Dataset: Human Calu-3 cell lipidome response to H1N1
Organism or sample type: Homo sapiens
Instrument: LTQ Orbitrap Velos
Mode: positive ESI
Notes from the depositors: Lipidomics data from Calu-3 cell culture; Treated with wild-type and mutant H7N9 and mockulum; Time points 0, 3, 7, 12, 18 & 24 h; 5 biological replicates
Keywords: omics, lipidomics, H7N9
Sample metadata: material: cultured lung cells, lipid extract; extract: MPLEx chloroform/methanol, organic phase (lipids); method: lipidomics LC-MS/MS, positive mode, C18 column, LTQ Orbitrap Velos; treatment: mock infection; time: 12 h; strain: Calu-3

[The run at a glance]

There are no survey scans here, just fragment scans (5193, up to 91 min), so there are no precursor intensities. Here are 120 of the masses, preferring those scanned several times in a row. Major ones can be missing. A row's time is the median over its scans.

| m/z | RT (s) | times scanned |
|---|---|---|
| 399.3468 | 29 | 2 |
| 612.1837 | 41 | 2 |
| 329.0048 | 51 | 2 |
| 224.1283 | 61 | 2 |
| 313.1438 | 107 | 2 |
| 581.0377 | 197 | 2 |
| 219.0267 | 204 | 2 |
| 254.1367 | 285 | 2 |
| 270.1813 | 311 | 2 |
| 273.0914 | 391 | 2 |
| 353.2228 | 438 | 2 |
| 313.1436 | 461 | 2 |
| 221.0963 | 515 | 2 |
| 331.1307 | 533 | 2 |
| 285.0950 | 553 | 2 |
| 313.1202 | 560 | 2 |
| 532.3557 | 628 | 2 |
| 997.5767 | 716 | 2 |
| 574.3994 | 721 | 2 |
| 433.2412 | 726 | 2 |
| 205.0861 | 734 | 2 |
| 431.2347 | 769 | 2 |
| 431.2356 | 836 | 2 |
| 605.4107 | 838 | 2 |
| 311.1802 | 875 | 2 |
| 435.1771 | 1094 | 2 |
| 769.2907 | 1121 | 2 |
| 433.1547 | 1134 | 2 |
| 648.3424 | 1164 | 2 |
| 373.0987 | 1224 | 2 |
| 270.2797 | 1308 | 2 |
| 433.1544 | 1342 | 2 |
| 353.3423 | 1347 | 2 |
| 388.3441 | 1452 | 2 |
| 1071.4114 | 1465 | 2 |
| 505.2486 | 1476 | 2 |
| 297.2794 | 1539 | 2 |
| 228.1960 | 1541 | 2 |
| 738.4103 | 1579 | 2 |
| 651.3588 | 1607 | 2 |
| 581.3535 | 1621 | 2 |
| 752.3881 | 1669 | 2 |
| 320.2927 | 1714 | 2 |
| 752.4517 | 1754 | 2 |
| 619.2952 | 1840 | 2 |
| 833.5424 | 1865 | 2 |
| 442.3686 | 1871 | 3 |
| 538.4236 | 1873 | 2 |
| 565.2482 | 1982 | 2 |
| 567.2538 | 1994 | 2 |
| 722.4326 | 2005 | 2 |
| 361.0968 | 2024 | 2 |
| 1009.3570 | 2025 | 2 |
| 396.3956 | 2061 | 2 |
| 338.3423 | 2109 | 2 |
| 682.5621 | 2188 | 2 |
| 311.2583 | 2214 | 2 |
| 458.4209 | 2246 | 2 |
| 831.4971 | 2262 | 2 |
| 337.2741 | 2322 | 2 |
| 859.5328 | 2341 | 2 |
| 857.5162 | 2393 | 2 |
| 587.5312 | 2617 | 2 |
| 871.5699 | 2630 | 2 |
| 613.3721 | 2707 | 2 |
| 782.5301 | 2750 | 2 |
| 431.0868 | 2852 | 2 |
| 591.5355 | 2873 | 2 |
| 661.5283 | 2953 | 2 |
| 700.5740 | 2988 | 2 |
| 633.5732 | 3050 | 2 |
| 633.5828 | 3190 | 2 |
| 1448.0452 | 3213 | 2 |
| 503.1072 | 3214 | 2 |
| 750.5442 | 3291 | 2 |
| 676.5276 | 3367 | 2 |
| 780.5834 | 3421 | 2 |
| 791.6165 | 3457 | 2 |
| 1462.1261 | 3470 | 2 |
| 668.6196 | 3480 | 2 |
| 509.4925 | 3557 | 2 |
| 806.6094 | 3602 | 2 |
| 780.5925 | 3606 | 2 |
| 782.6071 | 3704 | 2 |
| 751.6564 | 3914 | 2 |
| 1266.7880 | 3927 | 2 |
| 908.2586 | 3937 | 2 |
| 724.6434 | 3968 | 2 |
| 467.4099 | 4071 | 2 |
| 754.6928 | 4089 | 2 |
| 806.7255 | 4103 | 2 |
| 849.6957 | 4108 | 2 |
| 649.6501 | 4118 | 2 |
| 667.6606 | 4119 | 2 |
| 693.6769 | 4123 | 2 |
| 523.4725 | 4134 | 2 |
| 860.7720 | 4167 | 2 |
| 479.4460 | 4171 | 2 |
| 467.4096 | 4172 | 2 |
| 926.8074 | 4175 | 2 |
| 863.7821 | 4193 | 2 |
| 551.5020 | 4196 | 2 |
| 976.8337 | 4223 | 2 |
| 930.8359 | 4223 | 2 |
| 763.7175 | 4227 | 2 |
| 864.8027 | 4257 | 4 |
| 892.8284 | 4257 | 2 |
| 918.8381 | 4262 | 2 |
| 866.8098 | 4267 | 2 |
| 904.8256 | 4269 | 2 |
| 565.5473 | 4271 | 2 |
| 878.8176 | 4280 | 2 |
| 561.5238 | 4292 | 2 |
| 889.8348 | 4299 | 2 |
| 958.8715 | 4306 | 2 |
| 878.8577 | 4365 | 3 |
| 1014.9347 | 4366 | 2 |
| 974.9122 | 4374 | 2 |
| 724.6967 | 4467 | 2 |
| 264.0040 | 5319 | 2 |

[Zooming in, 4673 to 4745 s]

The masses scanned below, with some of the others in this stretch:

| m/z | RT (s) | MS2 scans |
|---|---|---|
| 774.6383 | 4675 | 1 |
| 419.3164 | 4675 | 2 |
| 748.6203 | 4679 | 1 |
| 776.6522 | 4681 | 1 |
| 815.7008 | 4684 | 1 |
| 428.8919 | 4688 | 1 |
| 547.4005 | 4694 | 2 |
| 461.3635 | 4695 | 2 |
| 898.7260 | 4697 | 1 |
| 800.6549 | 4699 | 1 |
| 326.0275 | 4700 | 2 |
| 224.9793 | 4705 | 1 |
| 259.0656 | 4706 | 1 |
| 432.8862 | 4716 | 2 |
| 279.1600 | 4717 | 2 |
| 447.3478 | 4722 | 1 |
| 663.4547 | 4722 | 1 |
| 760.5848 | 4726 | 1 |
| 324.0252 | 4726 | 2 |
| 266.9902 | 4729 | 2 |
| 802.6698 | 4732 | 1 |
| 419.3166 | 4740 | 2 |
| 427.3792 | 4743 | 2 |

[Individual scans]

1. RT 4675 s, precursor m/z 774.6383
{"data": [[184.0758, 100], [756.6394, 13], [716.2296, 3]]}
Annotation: Likely the lipid PC O-36:1 (C44H88NO7P, [M+H]+). (p = 0.84)

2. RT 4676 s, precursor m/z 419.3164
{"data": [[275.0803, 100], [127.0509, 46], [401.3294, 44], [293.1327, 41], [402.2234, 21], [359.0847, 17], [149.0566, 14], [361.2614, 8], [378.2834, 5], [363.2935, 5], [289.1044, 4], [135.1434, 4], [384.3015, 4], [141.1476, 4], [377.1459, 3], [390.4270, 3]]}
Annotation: Best ion formula, uncertain: C26H43O4+. This scan alone may not settle the call. Some main peaks are unassigned, so the spectrum may be mixed.

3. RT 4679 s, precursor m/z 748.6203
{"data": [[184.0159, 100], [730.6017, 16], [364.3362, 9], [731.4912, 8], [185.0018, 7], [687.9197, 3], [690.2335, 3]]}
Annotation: Best ion formula, uncertain: C42H87NO7P+. (p = 0.53)

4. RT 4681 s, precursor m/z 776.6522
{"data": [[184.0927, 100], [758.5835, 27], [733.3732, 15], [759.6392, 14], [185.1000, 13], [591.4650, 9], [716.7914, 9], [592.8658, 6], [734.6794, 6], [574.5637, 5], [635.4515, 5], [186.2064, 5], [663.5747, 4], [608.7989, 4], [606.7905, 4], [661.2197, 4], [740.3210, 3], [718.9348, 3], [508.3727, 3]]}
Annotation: Best ion formula, uncertain: C44H91NO7P+. This scan alone may not settle the call.

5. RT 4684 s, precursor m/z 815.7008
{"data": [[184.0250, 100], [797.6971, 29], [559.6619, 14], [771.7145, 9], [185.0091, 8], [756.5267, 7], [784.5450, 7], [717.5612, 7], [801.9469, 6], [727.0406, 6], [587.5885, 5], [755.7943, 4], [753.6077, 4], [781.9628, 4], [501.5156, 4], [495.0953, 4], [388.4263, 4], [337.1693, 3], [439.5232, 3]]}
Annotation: Best ion formula, uncertain: C47H96N2O6P+.

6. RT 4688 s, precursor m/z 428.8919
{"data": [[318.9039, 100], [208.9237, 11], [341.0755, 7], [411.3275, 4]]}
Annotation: Ion formula C9H16Cl6O4P+; adduct and structure open. This scan alone may not settle the call. Some main peaks are unassigned, so the spectrum may be mixed.

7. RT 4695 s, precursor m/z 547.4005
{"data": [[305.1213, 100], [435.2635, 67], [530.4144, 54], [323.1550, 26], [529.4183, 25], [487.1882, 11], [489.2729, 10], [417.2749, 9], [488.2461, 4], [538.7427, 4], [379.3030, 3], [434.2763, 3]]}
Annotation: Ion formula C33H55O6+; adduct and structure open. This scan alone may not settle the call. Some main peaks are unassigned, so the spectrum may be mixed.

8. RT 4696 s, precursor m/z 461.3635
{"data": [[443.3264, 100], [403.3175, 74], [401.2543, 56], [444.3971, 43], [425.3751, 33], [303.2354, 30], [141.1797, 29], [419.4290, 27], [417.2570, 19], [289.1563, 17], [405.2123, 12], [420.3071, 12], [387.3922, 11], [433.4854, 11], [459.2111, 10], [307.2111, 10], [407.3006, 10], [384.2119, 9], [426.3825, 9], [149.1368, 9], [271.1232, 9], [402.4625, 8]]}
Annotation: Best ion formula, uncertain: C29H49O4+. This scan alone may not settle the call. Some main peaks are unassigned, so the spectrum may be mixed.

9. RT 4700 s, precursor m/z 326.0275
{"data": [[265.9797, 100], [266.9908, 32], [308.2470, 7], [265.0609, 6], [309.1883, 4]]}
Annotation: Reads as inorganic or metal-containing ion. This scan alone may not settle the call. (p = 0.78)

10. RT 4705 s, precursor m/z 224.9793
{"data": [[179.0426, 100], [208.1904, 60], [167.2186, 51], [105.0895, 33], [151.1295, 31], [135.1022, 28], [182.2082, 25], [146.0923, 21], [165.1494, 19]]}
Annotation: No confident match or formula.

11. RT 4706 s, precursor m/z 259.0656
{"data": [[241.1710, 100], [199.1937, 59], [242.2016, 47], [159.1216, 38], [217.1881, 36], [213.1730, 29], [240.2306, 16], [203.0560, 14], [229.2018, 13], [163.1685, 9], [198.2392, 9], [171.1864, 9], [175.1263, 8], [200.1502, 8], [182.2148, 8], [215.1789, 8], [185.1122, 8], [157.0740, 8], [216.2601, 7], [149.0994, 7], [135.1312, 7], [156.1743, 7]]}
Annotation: No confident match or formula.

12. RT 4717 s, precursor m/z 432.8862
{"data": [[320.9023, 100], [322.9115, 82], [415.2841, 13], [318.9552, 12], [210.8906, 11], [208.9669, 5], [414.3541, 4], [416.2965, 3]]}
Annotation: Reads as inorganic or metal-containing ion. (p = 0.80)

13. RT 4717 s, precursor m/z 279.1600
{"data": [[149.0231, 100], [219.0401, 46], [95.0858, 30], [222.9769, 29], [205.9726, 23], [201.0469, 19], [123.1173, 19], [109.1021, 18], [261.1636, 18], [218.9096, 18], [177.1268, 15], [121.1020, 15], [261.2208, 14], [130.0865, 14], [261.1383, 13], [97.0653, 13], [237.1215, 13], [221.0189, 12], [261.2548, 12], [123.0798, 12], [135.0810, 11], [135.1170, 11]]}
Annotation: Best ion formula, uncertain: C16H23O4+. (p = 0.88) Likely class: Benzene and substituted derivatives.

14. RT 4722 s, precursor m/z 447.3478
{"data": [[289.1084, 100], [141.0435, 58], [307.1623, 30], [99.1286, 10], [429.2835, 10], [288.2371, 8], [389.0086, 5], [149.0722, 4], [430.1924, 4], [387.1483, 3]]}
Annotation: Best ion formula, uncertain: C28H47O4+. This scan alone may not settle the call. Some main peaks are unassigned, so the spectrum may be mixed.

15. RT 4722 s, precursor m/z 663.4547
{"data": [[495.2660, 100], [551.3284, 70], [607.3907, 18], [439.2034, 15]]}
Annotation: Neutral losses: C4H8 to 607.3907. [M+H]+ of C42H63O4P, probably Tris(2,4-di-tert-butylphenyl)phosphate, CC(C)(C)c1ccc(OP(=O)(Oc2ccc(C(C)(C)C)cc2C(C)(C)C)Oc2ccc(C(C)(C)C)cc2C(C)(C)C)c(C(C)(C)C)c1. (p = 0.80). Likely class: Organic phosphoric acids and derivatives.
Ranked candidates for C42H63O4P [M+H]+:
- Tris(2,4-di-tert-butylphenyl)phosphate, CC(C)(C)c1ccc(OP(=O)(Oc2ccc(C(C)(C)C)cc2C(C)(C)C)Oc2ccc(C(C)(C)C)cc2C(C)(C)C)c(C(C)(C)C)c1 (80%)
- tris(3,5-ditert-butylphenyl) phosphate, CC(C)(C)c1cc(OP(=O)(Oc2cc(C(C)(C)C)cc(C(C)(C)C)c2)Oc2cc(C(C)(C)C)cc(C(C)(C)C)c2)cc(C(C)(C)C)c1 (4%)
- not listed (16%)

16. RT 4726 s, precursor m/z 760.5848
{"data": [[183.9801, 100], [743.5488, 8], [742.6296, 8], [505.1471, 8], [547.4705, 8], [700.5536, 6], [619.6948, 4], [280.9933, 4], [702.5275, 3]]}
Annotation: Tentatively the lipid PC 34:1 (C42H83NO8P, [M]+). (p = 0.56)

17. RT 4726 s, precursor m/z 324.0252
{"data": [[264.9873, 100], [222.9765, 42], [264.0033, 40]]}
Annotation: Neutral losses: C2H4O2 to 264.0033. Candidate ion formulas, none certain: C8H16KNO8P+, score 0.10.

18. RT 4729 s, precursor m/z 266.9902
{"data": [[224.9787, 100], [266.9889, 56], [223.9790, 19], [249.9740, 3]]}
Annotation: Reads as inorganic or metal-containing ion. (p = 0.80)

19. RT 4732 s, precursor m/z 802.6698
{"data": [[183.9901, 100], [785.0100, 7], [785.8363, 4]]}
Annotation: Best ion formula, uncertain: C46H93NO7P+. This scan alone may not settle the call. Some main peaks are unassigned, so the spectrum may be mixed.

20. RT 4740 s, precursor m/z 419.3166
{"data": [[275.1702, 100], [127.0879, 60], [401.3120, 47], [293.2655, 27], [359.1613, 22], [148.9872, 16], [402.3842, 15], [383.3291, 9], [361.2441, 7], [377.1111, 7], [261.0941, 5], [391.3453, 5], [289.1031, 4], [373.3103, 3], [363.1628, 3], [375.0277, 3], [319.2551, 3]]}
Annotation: Best ion formula, uncertain: C26H43O4+. Some main peaks are unassigned, so the spectrum may be mixed.

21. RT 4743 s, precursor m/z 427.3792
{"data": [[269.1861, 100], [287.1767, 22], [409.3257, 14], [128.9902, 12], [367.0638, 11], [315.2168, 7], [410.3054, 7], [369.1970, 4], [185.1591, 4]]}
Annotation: Ion formula C26H51O4+; adduct and structure open. This scan alone may not settle the call. Some main peaks are unassigned, so the spectrum may be mixed.

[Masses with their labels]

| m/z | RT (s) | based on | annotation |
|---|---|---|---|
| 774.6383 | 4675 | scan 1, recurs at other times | likely PC O-36:1, C44H88NO7P [M+H]+ (perhaps background, or a peak's tail) |
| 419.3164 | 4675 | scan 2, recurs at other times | tentatively C26H43O4+ (the spectrum may be mixed) (perhaps background, or a peak's tail) |
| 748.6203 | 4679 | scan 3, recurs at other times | tentatively C42H87NO7P+ (perhaps background, or a peak's tail) |
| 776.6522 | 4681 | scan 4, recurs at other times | tentatively C44H91NO7P+ (perhaps background, or a peak's tail) |
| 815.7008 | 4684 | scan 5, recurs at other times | tentatively C47H96N2O6P+ (perhaps background, or a peak's tail) |
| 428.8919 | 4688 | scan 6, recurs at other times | probably C9H16Cl6O4P+ (the spectrum may be mixed) (perhaps background, or a peak's tail) |
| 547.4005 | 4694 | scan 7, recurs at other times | probably C33H55O6+ (the spectrum may be mixed) (perhaps background, or a peak's tail) |
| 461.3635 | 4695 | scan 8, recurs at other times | tentatively C29H49O4+ (the spectrum may be mixed) (perhaps background, or a peak's tail) |
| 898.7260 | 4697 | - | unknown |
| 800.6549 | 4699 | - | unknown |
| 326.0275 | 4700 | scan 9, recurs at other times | probably an inorganic or metal-containing ion (perhaps background, or a peak's tail) |
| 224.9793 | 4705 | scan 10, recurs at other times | unknown (perhaps background, or a peak's tail) |
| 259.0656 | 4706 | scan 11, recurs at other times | unknown (perhaps background, or a peak's tail) |
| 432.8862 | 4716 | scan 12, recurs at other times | probably an inorganic or metal-containing ion (perhaps background, or a peak's tail) |
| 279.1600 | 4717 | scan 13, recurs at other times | tentatively C16H23O4+ (perhaps background, or a peak's tail) |
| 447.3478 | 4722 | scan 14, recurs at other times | tentatively C28H47O4+ (the spectrum may be mixed) (perhaps background, or a peak's tail) |
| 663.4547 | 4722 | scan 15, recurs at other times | likely Tris(2,4-di-tert-butylphenyl)phosphate, C42H63O4P [M+H]+, usually a lab contaminant (perhaps background, or a peak's tail) |
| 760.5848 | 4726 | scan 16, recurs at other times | tentatively PC 34:1, C42H83NO8P [M]+ (perhaps background, or a peak's tail) |
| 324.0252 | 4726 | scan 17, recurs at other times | unknown (perhaps background, or a peak's tail) |
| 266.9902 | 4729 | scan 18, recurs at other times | probably an inorganic or metal-containing ion (perhaps background, or a peak's tail) |
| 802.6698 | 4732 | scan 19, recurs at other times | tentatively C46H93NO7P+ (the spectrum may be mixed) (perhaps background, or a peak's tail) |
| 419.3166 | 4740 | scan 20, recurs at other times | tentatively C26H43O4+ (the spectrum may be mixed) (perhaps background, or a peak's tail) |
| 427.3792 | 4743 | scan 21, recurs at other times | probably C26H51O4+ (the spectrum may be mixed) (perhaps background, or a peak's tail) |